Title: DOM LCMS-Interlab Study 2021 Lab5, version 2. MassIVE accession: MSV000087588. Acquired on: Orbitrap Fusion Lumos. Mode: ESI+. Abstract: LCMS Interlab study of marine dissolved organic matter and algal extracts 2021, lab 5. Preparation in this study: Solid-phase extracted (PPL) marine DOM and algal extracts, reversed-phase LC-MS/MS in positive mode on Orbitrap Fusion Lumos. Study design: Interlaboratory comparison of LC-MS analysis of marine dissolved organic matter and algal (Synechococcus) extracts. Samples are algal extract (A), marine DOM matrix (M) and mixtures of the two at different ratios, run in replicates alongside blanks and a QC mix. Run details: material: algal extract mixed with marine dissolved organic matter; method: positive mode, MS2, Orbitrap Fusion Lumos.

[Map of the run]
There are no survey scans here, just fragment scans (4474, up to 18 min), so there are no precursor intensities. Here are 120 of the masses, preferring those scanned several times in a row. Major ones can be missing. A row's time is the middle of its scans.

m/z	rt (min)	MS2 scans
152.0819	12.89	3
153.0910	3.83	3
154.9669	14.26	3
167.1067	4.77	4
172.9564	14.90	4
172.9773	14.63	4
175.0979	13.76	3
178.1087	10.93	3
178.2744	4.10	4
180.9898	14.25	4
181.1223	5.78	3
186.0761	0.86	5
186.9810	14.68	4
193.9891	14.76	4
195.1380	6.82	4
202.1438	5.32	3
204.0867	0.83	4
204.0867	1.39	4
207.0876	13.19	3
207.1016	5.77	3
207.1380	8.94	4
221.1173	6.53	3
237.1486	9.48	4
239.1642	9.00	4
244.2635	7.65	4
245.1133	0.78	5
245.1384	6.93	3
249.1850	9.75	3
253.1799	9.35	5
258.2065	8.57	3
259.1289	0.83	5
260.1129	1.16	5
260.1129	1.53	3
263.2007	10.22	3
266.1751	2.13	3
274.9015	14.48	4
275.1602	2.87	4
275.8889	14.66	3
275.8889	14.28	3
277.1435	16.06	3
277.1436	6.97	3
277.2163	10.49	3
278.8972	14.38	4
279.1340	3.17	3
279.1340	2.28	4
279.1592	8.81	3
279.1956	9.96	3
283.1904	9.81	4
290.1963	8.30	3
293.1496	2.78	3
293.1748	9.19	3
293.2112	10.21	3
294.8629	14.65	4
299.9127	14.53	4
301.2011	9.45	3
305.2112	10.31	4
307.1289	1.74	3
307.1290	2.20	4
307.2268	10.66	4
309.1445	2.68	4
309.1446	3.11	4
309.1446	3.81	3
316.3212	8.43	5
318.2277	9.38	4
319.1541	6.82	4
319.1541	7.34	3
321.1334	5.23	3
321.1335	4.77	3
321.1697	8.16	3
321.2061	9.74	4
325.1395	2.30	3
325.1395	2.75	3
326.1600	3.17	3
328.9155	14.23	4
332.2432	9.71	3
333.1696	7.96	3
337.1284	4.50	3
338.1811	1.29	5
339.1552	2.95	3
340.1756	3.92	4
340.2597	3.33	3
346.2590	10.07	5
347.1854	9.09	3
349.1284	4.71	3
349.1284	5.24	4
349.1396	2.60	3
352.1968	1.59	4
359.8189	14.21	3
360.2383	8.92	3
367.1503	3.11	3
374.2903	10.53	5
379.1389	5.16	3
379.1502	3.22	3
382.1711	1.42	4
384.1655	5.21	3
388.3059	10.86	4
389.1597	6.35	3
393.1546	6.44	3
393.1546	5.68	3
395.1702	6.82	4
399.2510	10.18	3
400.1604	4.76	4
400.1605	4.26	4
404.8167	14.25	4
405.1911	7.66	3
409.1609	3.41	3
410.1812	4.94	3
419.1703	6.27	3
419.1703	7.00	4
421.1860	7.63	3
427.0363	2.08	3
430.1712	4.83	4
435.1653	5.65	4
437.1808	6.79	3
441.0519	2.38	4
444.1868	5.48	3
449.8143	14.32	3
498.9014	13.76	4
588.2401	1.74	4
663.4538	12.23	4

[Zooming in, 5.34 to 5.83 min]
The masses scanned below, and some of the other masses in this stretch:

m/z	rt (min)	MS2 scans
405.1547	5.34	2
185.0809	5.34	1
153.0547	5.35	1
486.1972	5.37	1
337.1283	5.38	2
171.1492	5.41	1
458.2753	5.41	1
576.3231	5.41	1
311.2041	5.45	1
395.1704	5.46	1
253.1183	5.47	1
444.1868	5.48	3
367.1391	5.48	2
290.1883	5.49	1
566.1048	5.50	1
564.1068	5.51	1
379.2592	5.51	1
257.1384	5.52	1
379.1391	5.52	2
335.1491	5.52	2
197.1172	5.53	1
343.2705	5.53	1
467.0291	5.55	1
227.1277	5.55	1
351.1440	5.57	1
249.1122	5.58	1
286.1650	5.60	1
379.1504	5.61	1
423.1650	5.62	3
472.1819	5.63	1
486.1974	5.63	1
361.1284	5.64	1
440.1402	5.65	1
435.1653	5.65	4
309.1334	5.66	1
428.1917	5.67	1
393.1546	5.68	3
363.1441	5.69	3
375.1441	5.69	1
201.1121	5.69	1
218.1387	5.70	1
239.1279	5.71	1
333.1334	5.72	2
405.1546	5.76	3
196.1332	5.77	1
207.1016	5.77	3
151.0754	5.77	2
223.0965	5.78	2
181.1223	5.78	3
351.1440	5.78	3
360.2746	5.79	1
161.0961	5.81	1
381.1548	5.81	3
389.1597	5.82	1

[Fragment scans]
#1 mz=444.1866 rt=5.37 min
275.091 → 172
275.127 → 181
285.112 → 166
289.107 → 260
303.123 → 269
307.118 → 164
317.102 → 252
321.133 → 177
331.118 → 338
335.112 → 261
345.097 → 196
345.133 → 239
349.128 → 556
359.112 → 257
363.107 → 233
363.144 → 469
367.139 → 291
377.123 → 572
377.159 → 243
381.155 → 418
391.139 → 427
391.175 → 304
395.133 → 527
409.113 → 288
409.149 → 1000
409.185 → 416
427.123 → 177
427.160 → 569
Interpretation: Likely formula C20H26O10 ([M+NH4]+, ion C20H30NO10+).
Assigned peaks:
m/z 275.127 C16H19O4+
m/z 285.112 C17H17O4+
m/z 303.123 C17H19O5+
m/z 307.118 C16H19O6+
m/z 317.102 C17H17O6+
m/z 321.133 C17H21O6+
m/z 331.118 C18H19O6+
m/z 335.112 C17H19O7+
m/z 345.097 C18H17O7+
m/z 345.133 C19H21O6+
m/z 349.128 C18H21O7+
m/z 359.112 C19H19O7+
m/z 363.107 C18H19O8+
m/z 363.144 C19H23O7+
m/z 367.139 C18H23O8+
m/z 377.123 C19H21O8+
m/z 381.155 C19H25O8+
m/z 391.139 C20H23O8+
m/z 395.133 C19H23O9+
m/z 409.149 C20H25O9+
m/z 427.160 C20H27O10+

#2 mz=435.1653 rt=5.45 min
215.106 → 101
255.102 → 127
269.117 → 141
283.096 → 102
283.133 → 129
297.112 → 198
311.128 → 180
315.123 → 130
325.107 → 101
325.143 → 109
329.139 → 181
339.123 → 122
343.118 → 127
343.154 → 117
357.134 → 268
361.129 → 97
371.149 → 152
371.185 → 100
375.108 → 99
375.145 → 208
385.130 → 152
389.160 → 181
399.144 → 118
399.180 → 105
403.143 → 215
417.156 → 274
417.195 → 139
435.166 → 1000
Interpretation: Best ion formula, uncertain: C22H27O9+.
Assigned peaks:
m/z 215.106 C14H15O2+
m/z 255.102 C16H15O3+
m/z 269.117 C17H17O3+
m/z 283.096 C17H15O4+
m/z 283.133 C18H19O3+
m/z 297.112 C18H17O4+
m/z 311.128 C19H19O4+
m/z 315.123 C18H19O5+
m/z 325.107 C19H17O5+
m/z 325.143 C20H21O4+
m/z 329.139 C19H21O5+
m/z 339.123 C20H19O5+
m/z 343.118 C19H19O6+
m/z 343.154 C20H23O5+
m/z 357.134 C20H21O6+
m/z 371.149 C21H23O6+
m/z 375.108 C19H19O8+
m/z 389.160 C21H25O7+
m/z 399.144 C22H23O7+
m/z 435.166 precursor

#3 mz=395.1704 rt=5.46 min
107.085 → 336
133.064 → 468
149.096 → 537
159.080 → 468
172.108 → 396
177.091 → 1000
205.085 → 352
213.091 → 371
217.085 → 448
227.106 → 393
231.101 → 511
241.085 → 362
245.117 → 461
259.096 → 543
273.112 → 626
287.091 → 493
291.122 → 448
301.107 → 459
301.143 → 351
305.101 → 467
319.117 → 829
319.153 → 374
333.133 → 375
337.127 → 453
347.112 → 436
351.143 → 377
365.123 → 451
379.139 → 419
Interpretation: Likely formula C20H26O8 ([M+H]+, ion C20H27O8+).
Assigned peaks:
m/z 107.085 C8H11+
m/z 133.064 C9H9O+
m/z 149.096 C10H13O+
m/z 159.080 C11H11O+
m/z 177.091 C11H13O2+
m/z 205.085 C12H13O3+
m/z 213.091 C14H13O2+
m/z 217.085 C13H13O3+
m/z 227.106 C15H15O2+
m/z 231.101 C14H15O3+
m/z 245.117 C15H17O3+
m/z 259.096 C15H15O4+
m/z 273.112 C16H17O4+
m/z 291.122 C16H19O5+
m/z 301.107 C17H17O5+
m/z 301.143 C18H21O4+
m/z 305.101 C16H17O6+
m/z 319.117 C17H19O6+
m/z 319.153 C18H23O5+
m/z 333.133 C18H21O6+
m/z 337.127 C17H21O7+
m/z 347.112 C18H19O7+
m/z 351.143 C18H23O7+
m/z 365.123 C18H21O8+
m/z 379.139 C19H23O8+

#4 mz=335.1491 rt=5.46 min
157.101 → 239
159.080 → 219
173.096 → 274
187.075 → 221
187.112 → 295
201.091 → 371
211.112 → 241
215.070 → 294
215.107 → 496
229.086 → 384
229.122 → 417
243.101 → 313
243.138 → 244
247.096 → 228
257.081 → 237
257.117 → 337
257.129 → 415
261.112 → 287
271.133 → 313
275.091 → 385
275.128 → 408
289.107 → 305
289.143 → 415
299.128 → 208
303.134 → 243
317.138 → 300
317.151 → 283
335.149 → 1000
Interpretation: Ion formula C18H23O6+; adduct and structure open.
Assigned peaks:
m/z 157.101 C12H13+
m/z 159.080 C11H11O+
m/z 173.096 C12H13O+
m/z 187.075 C12H11O2+
m/z 187.112 C13H15O+
m/z 201.091 C13H13O2+
m/z 211.112 C15H15O+
m/z 215.070 C13H11O3+
m/z 215.107 C14H15O2+
m/z 229.086 C14H13O3+
m/z 229.122 C15H17O2+
m/z 243.101 C15H15O3+
m/z 243.138 C16H19O2+
m/z 247.096 C14H15O4+
m/z 257.081 C15H13O4+
m/z 257.117 C16H17O3+
m/z 261.112 C15H17O4+
m/z 271.133 C17H19O3+
m/z 275.091 C15H15O5+
m/z 275.128 C16H19O4+
m/z 289.107 C16H17O5+
m/z 289.143 C17H21O4+
m/z 299.128 C18H19O4+
m/z 317.138 C18H21O5+
m/z 335.149 precursor

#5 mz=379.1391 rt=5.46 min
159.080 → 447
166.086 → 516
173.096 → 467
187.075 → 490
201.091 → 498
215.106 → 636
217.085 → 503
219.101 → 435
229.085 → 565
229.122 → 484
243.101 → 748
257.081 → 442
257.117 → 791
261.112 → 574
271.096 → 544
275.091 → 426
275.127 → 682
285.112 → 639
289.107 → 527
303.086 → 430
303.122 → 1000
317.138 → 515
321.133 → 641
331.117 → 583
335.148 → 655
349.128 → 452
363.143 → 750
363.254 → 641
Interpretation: Best ion formula, uncertain: C19H23O8+.
Assigned peaks:
m/z 159.080 C11H11O+
m/z 173.096 C12H13O+
m/z 187.075 C12H11O2+
m/z 201.091 C13H13O2+
m/z 215.106 C14H15O2+
m/z 217.085 C13H13O3+
m/z 219.101 C13H15O3+
m/z 229.085 C14H13O3+
m/z 229.122 C15H17O2+
m/z 243.101 C15H15O3+
m/z 257.081 C15H13O4+
m/z 257.117 C16H17O3+
m/z 261.112 C15H17O4+
m/z 271.096 C16H15O4+
m/z 275.091 C15H15O5+
m/z 275.127 C16H19O4+
m/z 285.112 C17H17O4+
m/z 289.107 C16H17O5+
m/z 303.086 C16H15O6+
m/z 303.122 C17H19O5+
m/z 317.138 C18H21O5+
m/z 321.133 C17H21O6+
m/z 331.117 C18H19O6+
m/z 335.148 C18H23O6+
m/z 349.128 C18H21O7+

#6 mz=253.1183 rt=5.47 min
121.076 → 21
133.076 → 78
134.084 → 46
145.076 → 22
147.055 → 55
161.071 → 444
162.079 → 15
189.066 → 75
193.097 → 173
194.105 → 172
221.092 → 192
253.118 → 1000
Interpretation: Ion formula C12H17N2O4+; adduct and structure open.
Assigned peaks:
m/z 121.076 C7H9N2+
m/z 133.076 C8H9N2+
m/z 134.084 C8H10N2+•
m/z 145.076 C9H9N2+
m/z 147.055 C8H7N2O+
m/z 161.071 C9H9N2O+
m/z 189.066 C10H9N2O2+
m/z 193.097 C10H13N2O2+
m/z 194.105 C10H14N2O2+•
m/z 221.092 C11H13N2O3+
m/z 253.118 precursor

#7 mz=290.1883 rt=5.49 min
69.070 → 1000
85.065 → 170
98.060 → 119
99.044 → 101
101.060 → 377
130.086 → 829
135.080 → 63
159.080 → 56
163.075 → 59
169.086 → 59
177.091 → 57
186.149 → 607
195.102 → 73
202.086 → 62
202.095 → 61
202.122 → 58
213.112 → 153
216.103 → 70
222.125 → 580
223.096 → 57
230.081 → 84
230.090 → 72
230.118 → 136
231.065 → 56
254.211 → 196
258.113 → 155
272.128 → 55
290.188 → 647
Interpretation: Neutral losses: HCl to 254.211, C5H8 to 222.125. Fragments with one fitting formula: 130.086 C6H12NO2+, 101.060 C5H9O2+, 99.044 C5H7O2+, 98.060 C5H8NO+, 85.065 C5H9O+, 69.070 C5H9+. Formula candidates: C14H29NO3P+ 0.13. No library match.

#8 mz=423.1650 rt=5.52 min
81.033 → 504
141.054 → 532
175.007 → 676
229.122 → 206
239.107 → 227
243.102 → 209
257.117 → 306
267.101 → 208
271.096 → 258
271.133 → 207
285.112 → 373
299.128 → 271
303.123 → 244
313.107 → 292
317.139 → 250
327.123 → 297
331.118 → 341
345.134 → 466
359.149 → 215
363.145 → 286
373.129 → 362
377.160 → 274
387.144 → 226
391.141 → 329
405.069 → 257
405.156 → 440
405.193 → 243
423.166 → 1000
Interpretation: Likely formula C21H26O9 ([M+H]+, ion C21H27O9+).
Assigned peaks:
m/z 81.033 C5H5O+
m/z 141.054 C7H9O3+
m/z 229.122 C15H17O2+
m/z 239.107 C16H15O2+
m/z 243.102 C15H15O3+
m/z 257.117 C16H17O3+
m/z 271.096 C16H15O4+
m/z 271.133 C17H19O3+
m/z 285.112 C17H17O4+
m/z 299.128 C18H19O4+
m/z 303.123 C17H19O5+
m/z 313.107 C18H17O5+
m/z 317.139 C18H21O5+
m/z 327.123 C19H19O5+
m/z 331.118 C18H19O6+
m/z 345.134 C19H21O6+
m/z 359.149 C20H23O6+
m/z 387.144 C21H23O7+
m/z 423.166 precursor

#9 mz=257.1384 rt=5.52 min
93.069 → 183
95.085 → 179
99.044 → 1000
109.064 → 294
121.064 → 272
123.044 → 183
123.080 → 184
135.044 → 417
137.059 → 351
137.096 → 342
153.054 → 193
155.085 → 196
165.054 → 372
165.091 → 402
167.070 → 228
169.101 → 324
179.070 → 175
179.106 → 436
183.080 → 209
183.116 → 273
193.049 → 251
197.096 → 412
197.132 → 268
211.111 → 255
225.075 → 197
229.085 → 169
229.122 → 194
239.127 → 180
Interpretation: Likely formula C13H20O5 ([M+H]+, ion C13H21O5+).
Assigned peaks:
m/z 93.069 C7H9+
m/z 95.085 C7H11+
m/z 99.044 C5H7O2+
m/z 109.064 C7H9O+
m/z 121.064 C8H9O+
m/z 123.044 C7H7O2+
m/z 123.080 C8H11O+
m/z 135.044 C8H7O2+
m/z 137.059 C8H9O2+
m/z 137.096 C9H13O+
m/z 153.054 C8H9O3+
m/z 155.085 C12H11+
m/z 165.091 C10H13O2+
m/z 167.070 C9H11O3+
m/z 179.070 C10H11O3+
m/z 179.106 C11H15O2+
m/z 239.127 C13H19O4+

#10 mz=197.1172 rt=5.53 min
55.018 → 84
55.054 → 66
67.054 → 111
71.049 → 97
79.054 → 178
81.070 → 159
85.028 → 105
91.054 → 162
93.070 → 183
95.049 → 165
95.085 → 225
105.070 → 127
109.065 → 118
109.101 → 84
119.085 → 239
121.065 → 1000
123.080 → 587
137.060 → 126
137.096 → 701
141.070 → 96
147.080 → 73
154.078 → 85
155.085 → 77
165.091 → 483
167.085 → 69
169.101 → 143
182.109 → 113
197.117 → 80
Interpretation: Ion formula C11H17O3+; adduct and structure open.
Assigned peaks:
m/z 55.018 C3H3O+
m/z 55.054 C4H7+
m/z 67.054 C5H7+
m/z 71.049 C4H7O+
m/z 79.054 C6H7+
m/z 81.070 C6H9+
m/z 85.028 C4H5O2+
m/z 91.054 C7H7+
m/z 93.070 C7H9+
m/z 95.049 C6H7O+
m/z 95.085 C7H11+
m/z 105.070 C8H9+
m/z 109.065 C7H9O+
m/z 109.101 C8H13+
m/z 119.085 C9H11+
m/z 121.065 C8H9O+
m/z 123.080 C8H11O+
m/z 137.060 C8H9O2+
m/z 137.096 C9H13O+
m/z 147.080 C10H11O+
m/z 165.091 C10H13O2+
m/z 197.117 precursor

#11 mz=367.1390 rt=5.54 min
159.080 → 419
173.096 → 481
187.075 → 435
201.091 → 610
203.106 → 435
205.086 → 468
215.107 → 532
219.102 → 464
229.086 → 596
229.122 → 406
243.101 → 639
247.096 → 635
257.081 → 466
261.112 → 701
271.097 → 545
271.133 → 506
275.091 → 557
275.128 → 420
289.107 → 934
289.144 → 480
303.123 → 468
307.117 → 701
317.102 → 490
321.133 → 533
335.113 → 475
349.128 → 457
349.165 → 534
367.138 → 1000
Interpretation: Ion formula C18H23O8+; adduct and structure open.
Assigned peaks:
m/z 159.080 C11H11O+
m/z 173.096 C12H13O+
m/z 187.075 C12H11O2+
m/z 201.091 C13H13O2+
m/z 203.106 C13H15O2+
m/z 205.086 C12H13O3+
m/z 215.107 C14H15O2+
m/z 219.102 C13H15O3+
m/z 229.086 C14H13O3+
m/z 229.122 C15H17O2+
m/z 243.101 C15H15O3+
m/z 247.096 C14H15O4+
m/z 257.081 C15H13O4+
m/z 261.112 C15H17O4+
m/z 271.097 C16H15O4+
m/z 271.133 C17H19O3+
m/z 275.091 C15H15O5+
m/z 275.128 C16H19O4+
m/z 289.107 C16H17O5+
m/z 289.144 C17H21O4+
m/z 303.123 C17H19O5+
m/z 307.117 C16H19O6+
m/z 317.102 C17H17O6+
m/z 321.133 C17H21O6+
m/z 335.113 C17H19O7+
m/z 349.128 C18H21O7+
m/z 367.138 precursor

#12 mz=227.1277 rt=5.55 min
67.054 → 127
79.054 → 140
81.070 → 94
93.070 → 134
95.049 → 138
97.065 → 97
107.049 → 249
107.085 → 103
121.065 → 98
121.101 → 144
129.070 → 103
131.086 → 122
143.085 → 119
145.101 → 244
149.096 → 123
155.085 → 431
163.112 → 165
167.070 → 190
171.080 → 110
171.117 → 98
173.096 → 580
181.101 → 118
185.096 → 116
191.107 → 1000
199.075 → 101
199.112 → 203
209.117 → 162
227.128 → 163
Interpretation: Likely formula C12H18O4 ([M+H]+, ion C12H19O4+).
Assigned peaks:
m/z 67.054 C5H7+
m/z 79.054 C6H7+
m/z 81.070 C6H9+
m/z 93.070 C7H9+
m/z 95.049 C6H7O+
m/z 97.065 C6H9O+
m/z 107.049 C7H7O+
m/z 107.085 C8H11+
m/z 121.065 C8H9O+
m/z 121.101 C9H13+
m/z 129.070 C10H9+
m/z 131.086 C10H11+
m/z 143.085 C11H11+
m/z 145.101 C11H13+
m/z 149.096 C10H13O+
m/z 155.085 C12H11+
m/z 163.112 C11H15O+
m/z 167.070 C9H11O3+
m/z 173.096 C12H13O+
m/z 191.107 C12H15O2+
m/z 209.117 C12H17O3+
m/z 227.128 precursor

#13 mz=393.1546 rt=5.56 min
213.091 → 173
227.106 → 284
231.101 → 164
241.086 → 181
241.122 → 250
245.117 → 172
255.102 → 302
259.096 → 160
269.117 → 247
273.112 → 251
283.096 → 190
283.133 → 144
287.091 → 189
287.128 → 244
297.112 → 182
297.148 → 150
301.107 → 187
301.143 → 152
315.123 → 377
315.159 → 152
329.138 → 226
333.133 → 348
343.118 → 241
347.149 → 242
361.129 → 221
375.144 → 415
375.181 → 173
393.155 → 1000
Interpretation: Ion formula C20H25O8+; adduct and structure open.
Assigned peaks:
m/z 213.091 C14H13O2+
m/z 227.106 C15H15O2+
m/z 231.101 C14H15O3+
m/z 241.086 C15H13O3+
m/z 241.122 C16H17O2+
m/z 245.117 C15H17O3+
m/z 255.102 C16H15O3+
m/z 259.096 C15H15O4+
m/z 269.117 C17H17O3+
m/z 273.112 C16H17O4+
m/z 283.096 C17H15O4+
m/z 283.133 C18H19O3+
m/z 287.091 C16H15O5+
m/z 287.128 C17H19O4+
m/z 297.112 C18H17O4+
m/z 297.148 C19H21O3+
m/z 301.107 C17H17O5+
m/z 301.143 C18H21O4+
m/z 315.123 C18H19O5+
m/z 315.159 C19H23O4+
m/z 329.138 C19H21O5+
m/z 333.133 C18H21O6+
m/z 343.118 C19H19O6+
m/z 347.149 C19H23O6+
m/z 375.144 C20H23O7+
m/z 393.155 precursor

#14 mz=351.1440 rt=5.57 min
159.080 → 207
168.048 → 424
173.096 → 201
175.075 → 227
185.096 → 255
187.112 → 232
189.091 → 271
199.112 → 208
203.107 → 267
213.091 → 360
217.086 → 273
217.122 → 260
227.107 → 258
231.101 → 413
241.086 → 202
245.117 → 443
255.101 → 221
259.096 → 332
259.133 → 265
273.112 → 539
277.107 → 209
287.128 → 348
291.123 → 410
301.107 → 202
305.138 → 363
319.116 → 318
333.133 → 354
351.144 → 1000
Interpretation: Likely formula C18H22O7 ([M+H]+, ion C18H23O7+).
Assigned peaks:
m/z 159.080 C11H11O+
m/z 173.096 C12H13O+
m/z 175.075 C11H11O2+
m/z 185.096 C13H13O+
m/z 187.112 C13H15O+
m/z 189.091 C12H13O2+
m/z 199.112 C14H15O+
m/z 203.107 C13H15O2+
m/z 213.091 C14H13O2+
m/z 217.086 C13H13O3+
m/z 217.122 C14H17O2+
m/z 227.107 C15H15O2+
m/z 231.101 C14H15O3+
m/z 241.086 C15H13O3+
m/z 245.117 C15H17O3+
m/z 255.101 C16H15O3+
m/z 259.096 C15H15O4+
m/z 259.133 C16H19O3+
m/z 273.112 C16H17O4+
m/z 277.107 C15H17O5+
m/z 287.128 C17H19O4+
m/z 291.123 C16H19O5+
m/z 301.107 C17H17O5+
m/z 305.138 C17H21O5+
m/z 319.116 C17H19O6+
m/z 333.133 C18H21O6+
m/z 351.144 precursor

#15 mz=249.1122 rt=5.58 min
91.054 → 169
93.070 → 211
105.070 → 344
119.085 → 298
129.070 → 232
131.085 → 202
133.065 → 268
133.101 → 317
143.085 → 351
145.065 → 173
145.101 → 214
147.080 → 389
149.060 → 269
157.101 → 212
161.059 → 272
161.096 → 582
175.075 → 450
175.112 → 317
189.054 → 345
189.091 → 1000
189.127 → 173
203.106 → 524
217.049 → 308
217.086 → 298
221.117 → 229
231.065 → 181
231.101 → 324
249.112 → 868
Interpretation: Ion formula C14H17O4+; adduct and structure open.
Assigned peaks:
m/z 91.054 C7H7+
m/z 93.070 C7H9+
m/z 105.070 C8H9+
m/z 119.085 C9H11+
m/z 129.070 C10H9+
m/z 131.085 C10H11+
m/z 133.065 C9H9O+
m/z 133.101 C10H13+
m/z 143.085 C11H11+
m/z 145.065 C10H9O+
m/z 145.101 C11H13+
m/z 147.080 C10H11O+
m/z 149.060 C9H9O2+
m/z 157.101 C12H13+
m/z 161.059 C10H9O2+
m/z 161.096 C11H13O+
m/z 175.075 C11H11O2+
m/z 175.112 C12H15O+
m/z 189.054 C11H9O3+
m/z 189.091 C12H13O2+
m/z 203.106 C13H15O2+
m/z 217.086 C13H13O3+
m/z 221.117 C13H17O3+
m/z 231.101 C14H15O3+
m/z 249.112 precursor

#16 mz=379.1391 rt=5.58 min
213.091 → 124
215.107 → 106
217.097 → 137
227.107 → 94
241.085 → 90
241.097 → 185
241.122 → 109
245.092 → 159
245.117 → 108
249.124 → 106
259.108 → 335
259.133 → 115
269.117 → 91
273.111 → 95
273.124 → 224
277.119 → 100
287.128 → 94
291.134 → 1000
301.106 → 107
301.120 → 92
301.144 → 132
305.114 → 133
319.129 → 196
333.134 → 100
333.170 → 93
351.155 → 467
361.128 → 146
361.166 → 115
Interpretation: Ion formula C19H23O8+; adduct and structure open. This scan alone may not settle the call.

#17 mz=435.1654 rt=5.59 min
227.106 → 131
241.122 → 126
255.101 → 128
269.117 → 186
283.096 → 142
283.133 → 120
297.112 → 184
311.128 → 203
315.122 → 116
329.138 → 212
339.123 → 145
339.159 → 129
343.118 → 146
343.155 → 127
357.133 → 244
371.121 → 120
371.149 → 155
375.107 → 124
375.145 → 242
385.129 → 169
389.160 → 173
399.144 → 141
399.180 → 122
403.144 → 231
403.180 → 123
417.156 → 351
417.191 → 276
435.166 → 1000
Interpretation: Likely formula C22H26O9 ([M+H]+, ion C22H27O9+).
Assigned peaks:
m/z 227.106 C15H15O2+
m/z 241.122 C16H17O2+
m/z 255.101 C16H15O3+
m/z 269.117 C17H17O3+
m/z 283.096 C17H15O4+
m/z 283.133 C18H19O3+
m/z 297.112 C18H17O4+
m/z 311.128 C19H19O4+
m/z 315.122 C18H19O5+
m/z 329.138 C19H21O5+
m/z 339.123 C20H19O5+
m/z 339.159 C21H23O4+
m/z 357.133 C20H21O6+
m/z 371.149 C21H23O6+
m/z 375.107 C19H19O8+
m/z 399.144 C22H23O7+
m/z 435.166 precursor

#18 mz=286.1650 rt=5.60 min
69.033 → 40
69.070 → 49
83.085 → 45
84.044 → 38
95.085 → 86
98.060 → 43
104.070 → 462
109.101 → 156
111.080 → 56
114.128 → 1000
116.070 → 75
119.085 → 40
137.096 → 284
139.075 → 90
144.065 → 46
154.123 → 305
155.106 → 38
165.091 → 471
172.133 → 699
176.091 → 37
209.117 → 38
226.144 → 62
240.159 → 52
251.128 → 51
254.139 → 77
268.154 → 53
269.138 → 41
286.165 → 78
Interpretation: Likely formula C14H23NO5 ([M+H]+, ion C14H24NO5+).
Assigned peaks:
m/z 69.033 C4H5O+
m/z 69.070 C5H9+
m/z 83.085 C6H11+
m/z 95.085 C7H11+
m/z 98.060 C5H8NO+
m/z 104.070 C4H10NO2+
m/z 109.101 C8H13+
m/z 111.080 C7H11O+
m/z 114.128 C7H16N+
m/z 116.070 C5H10NO2+
m/z 137.096 C9H13O+
m/z 139.075 C8H11O2+
m/z 144.065 C6H10NO3+
m/z 154.123 C9H16NO+
m/z 165.091 C10H13O2+
m/z 172.133 C9H18NO2+
m/z 226.144 C12H20NO3+
m/z 240.159 C13H22NO3+
m/z 251.128 C14H19O4+
m/z 254.139 C13H20NO4+
m/z 268.154 C14H22NO4+
m/z 269.138 C14H21O5+
m/z 286.165 precursor

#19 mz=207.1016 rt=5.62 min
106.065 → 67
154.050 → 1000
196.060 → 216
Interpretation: Ion formula C12H15O3+; adduct and structure open. This scan alone may not settle the call. Some main peaks are unassigned, so the spectrum may be mixed.

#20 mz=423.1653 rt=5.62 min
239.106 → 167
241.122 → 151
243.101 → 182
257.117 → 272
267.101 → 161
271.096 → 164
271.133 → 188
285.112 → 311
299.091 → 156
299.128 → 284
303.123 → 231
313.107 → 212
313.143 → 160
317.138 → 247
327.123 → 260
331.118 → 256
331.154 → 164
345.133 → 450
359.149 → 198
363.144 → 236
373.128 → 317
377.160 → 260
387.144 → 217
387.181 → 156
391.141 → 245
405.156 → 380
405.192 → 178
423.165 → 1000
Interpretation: Likely formula C21H26O9 ([M+H]+, ion C21H27O9+).
Assigned peaks:
m/z 239.106 C16H15O2+
m/z 241.122 C16H17O2+
m/z 243.101 C15H15O3+
m/z 257.117 C16H17O3+
m/z 271.096 C16H15O4+
m/z 271.133 C17H19O3+
m/z 285.112 C17H17O4+
m/z 299.128 C18H19O4+
m/z 303.123 C17H19O5+
m/z 313.107 C18H17O5+
m/z 313.143 C19H21O4+
m/z 317.138 C18H21O5+
m/z 327.123 C19H19O5+
m/z 331.118 C18H19O6+
m/z 331.154 C19H23O5+
m/z 345.133 C19H21O6+
m/z 359.149 C20H23O6+
m/z 363.144 C19H23O7+
m/z 373.128 C20H21O7+
m/z 377.160 C20H25O7+
m/z 387.144 C21H23O7+
m/z 423.165 precursor

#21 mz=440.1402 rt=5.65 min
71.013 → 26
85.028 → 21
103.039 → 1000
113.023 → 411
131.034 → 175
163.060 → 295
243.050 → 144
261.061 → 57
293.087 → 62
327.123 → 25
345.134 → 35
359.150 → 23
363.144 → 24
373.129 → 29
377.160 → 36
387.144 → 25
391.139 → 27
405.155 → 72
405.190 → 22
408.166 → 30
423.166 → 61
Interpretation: Likely formula C16H22O13 ([M+NH4]+, ion C16H26NO13+).
Assigned peaks:
m/z 103.039 C4H7O3+
m/z 113.023 C5H5O3+
m/z 131.034 C5H7O4+
m/z 163.060 C6H11O5+
m/z 243.050 C10H11O7+
m/z 261.061 C10H13O8+
m/z 293.087 C11H17O9+

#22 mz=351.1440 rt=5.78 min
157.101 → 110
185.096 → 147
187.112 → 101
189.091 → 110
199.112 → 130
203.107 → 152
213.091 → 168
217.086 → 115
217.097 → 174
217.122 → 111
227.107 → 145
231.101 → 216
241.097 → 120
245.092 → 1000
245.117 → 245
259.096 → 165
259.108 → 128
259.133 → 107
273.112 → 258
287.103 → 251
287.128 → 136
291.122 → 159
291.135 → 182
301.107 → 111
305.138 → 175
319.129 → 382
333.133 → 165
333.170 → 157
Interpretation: Likely formula C18H22O7 ([M+H]+, ion C18H23O7+).
Assigned peaks:
m/z 157.101 C12H13+
m/z 185.096 C13H13O+
m/z 187.112 C13H15O+
m/z 189.091 C12H13O2+
m/z 199.112 C14H15O+
m/z 203.107 C13H15O2+
m/z 213.091 C14H13O2+
m/z 217.086 C13H13O3+
m/z 217.122 C14H17O2+
m/z 227.107 C15H15O2+
m/z 231.101 C14H15O3+
m/z 245.117 C15H17O3+
m/z 259.096 C15H15O4+
m/z 259.133 C16H19O3+
m/z 273.112 C16H17O4+
m/z 287.128 C17H19O4+
m/z 291.122 C16H19O5+
m/z 301.107 C17H17O5+
m/z 305.138 C17H21O5+
m/z 333.133 C18H21O6+

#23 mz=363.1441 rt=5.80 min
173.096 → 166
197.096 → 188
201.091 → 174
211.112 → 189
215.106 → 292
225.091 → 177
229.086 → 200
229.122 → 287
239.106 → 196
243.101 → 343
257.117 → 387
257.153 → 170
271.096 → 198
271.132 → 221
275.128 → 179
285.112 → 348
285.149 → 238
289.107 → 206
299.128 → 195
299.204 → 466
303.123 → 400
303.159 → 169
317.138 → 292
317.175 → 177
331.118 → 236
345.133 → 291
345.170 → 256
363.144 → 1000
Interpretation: Likely formula C19H22O7 ([M+H]+, ion C19H23O7+).
Assigned peaks:
m/z 173.096 C12H13O+
m/z 197.096 C14H13O+
m/z 201.091 C13H13O2+
m/z 211.112 C15H15O+
m/z 215.106 C14H15O2+
m/z 225.091 C15H13O2+
m/z 229.086 C14H13O3+
m/z 229.122 C15H17O2+
m/z 239.106 C16H15O2+
m/z 243.101 C15H15O3+
m/z 257.117 C16H17O3+
m/z 257.153 C17H21O2+
m/z 271.096 C16H15O4+
m/z 271.132 C17H19O3+
m/z 275.128 C16H19O4+
m/z 285.112 C17H17O4+
m/z 285.149 C18H21O3+
m/z 289.107 C16H17O5+
m/z 299.128 C18H19O4+
m/z 303.123 C17H19O5+
m/z 317.138 C18H21O5+
m/z 331.118 C18H19O6+
m/z 345.133 C19H21O6+
m/z 363.144 precursor

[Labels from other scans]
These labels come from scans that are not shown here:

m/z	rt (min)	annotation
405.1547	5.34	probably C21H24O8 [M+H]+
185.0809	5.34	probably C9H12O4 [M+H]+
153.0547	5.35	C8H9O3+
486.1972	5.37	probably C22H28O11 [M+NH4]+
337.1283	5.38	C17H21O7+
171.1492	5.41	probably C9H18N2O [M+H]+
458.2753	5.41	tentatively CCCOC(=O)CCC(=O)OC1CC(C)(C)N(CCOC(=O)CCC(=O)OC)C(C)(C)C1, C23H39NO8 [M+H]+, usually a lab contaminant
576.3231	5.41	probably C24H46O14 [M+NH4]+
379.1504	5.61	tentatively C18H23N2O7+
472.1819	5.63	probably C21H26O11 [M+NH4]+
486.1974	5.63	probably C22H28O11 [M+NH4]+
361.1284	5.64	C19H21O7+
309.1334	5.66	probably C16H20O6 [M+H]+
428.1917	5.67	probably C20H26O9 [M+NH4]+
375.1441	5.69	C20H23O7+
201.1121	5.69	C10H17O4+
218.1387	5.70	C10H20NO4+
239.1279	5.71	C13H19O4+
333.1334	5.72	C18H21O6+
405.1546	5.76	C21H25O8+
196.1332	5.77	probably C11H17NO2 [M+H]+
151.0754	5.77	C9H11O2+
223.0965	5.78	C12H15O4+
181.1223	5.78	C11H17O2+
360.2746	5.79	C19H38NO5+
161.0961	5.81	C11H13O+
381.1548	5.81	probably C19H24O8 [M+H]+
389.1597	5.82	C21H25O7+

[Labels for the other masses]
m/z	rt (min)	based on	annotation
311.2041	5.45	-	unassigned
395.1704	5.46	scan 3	probably C20H26O8 [M+H]+
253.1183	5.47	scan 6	C12H17N2O4+
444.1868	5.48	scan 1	probably C20H26O10 [M+NH4]+
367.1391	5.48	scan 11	C18H23O8+
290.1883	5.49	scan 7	unassigned
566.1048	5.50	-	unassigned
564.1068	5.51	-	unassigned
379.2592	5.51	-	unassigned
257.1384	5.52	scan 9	probably C13H20O5 [M+H]+
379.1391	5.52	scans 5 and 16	tentatively C19H23O8+
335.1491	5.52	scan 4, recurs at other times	C18H23O6+ (perhaps background, or a peak's tail)
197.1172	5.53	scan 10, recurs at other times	C11H17O3+ (perhaps background, or a peak's tail)
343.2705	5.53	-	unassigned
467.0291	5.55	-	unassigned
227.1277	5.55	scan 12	probably C12H18O4 [M+H]+
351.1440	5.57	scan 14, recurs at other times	probably C18H22O7 [M+H]+ (perhaps background, or a peak's tail)
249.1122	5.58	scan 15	C14H17O4+
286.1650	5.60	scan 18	probably C14H23NO5 [M+H]+
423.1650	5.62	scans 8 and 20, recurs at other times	probably C21H26O9 [M+H]+ (perhaps background, or a peak's tail)
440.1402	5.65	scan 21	probably C16H22O13 [M+NH4]+
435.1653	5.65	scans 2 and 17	probably C22H26O9 [M+H]+
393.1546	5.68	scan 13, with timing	probably [M+H-H2O]+ of the molecule that gives 428.1917 (C20H26O9)
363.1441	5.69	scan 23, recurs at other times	probably C19H22O7 [M+H]+ (perhaps background, or a peak's tail)
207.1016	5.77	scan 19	probably C12H15O3+ (the spectrum may be mixed)
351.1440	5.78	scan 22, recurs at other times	probably C18H22O7 [M+H]+ (perhaps background, or a peak's tail)

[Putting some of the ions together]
- At 5.67 min, 2 masses probably come from one molecule, C20H26O9: 428.1917 [M+NH4]+ and 393.1546 [M+H-H2O]+.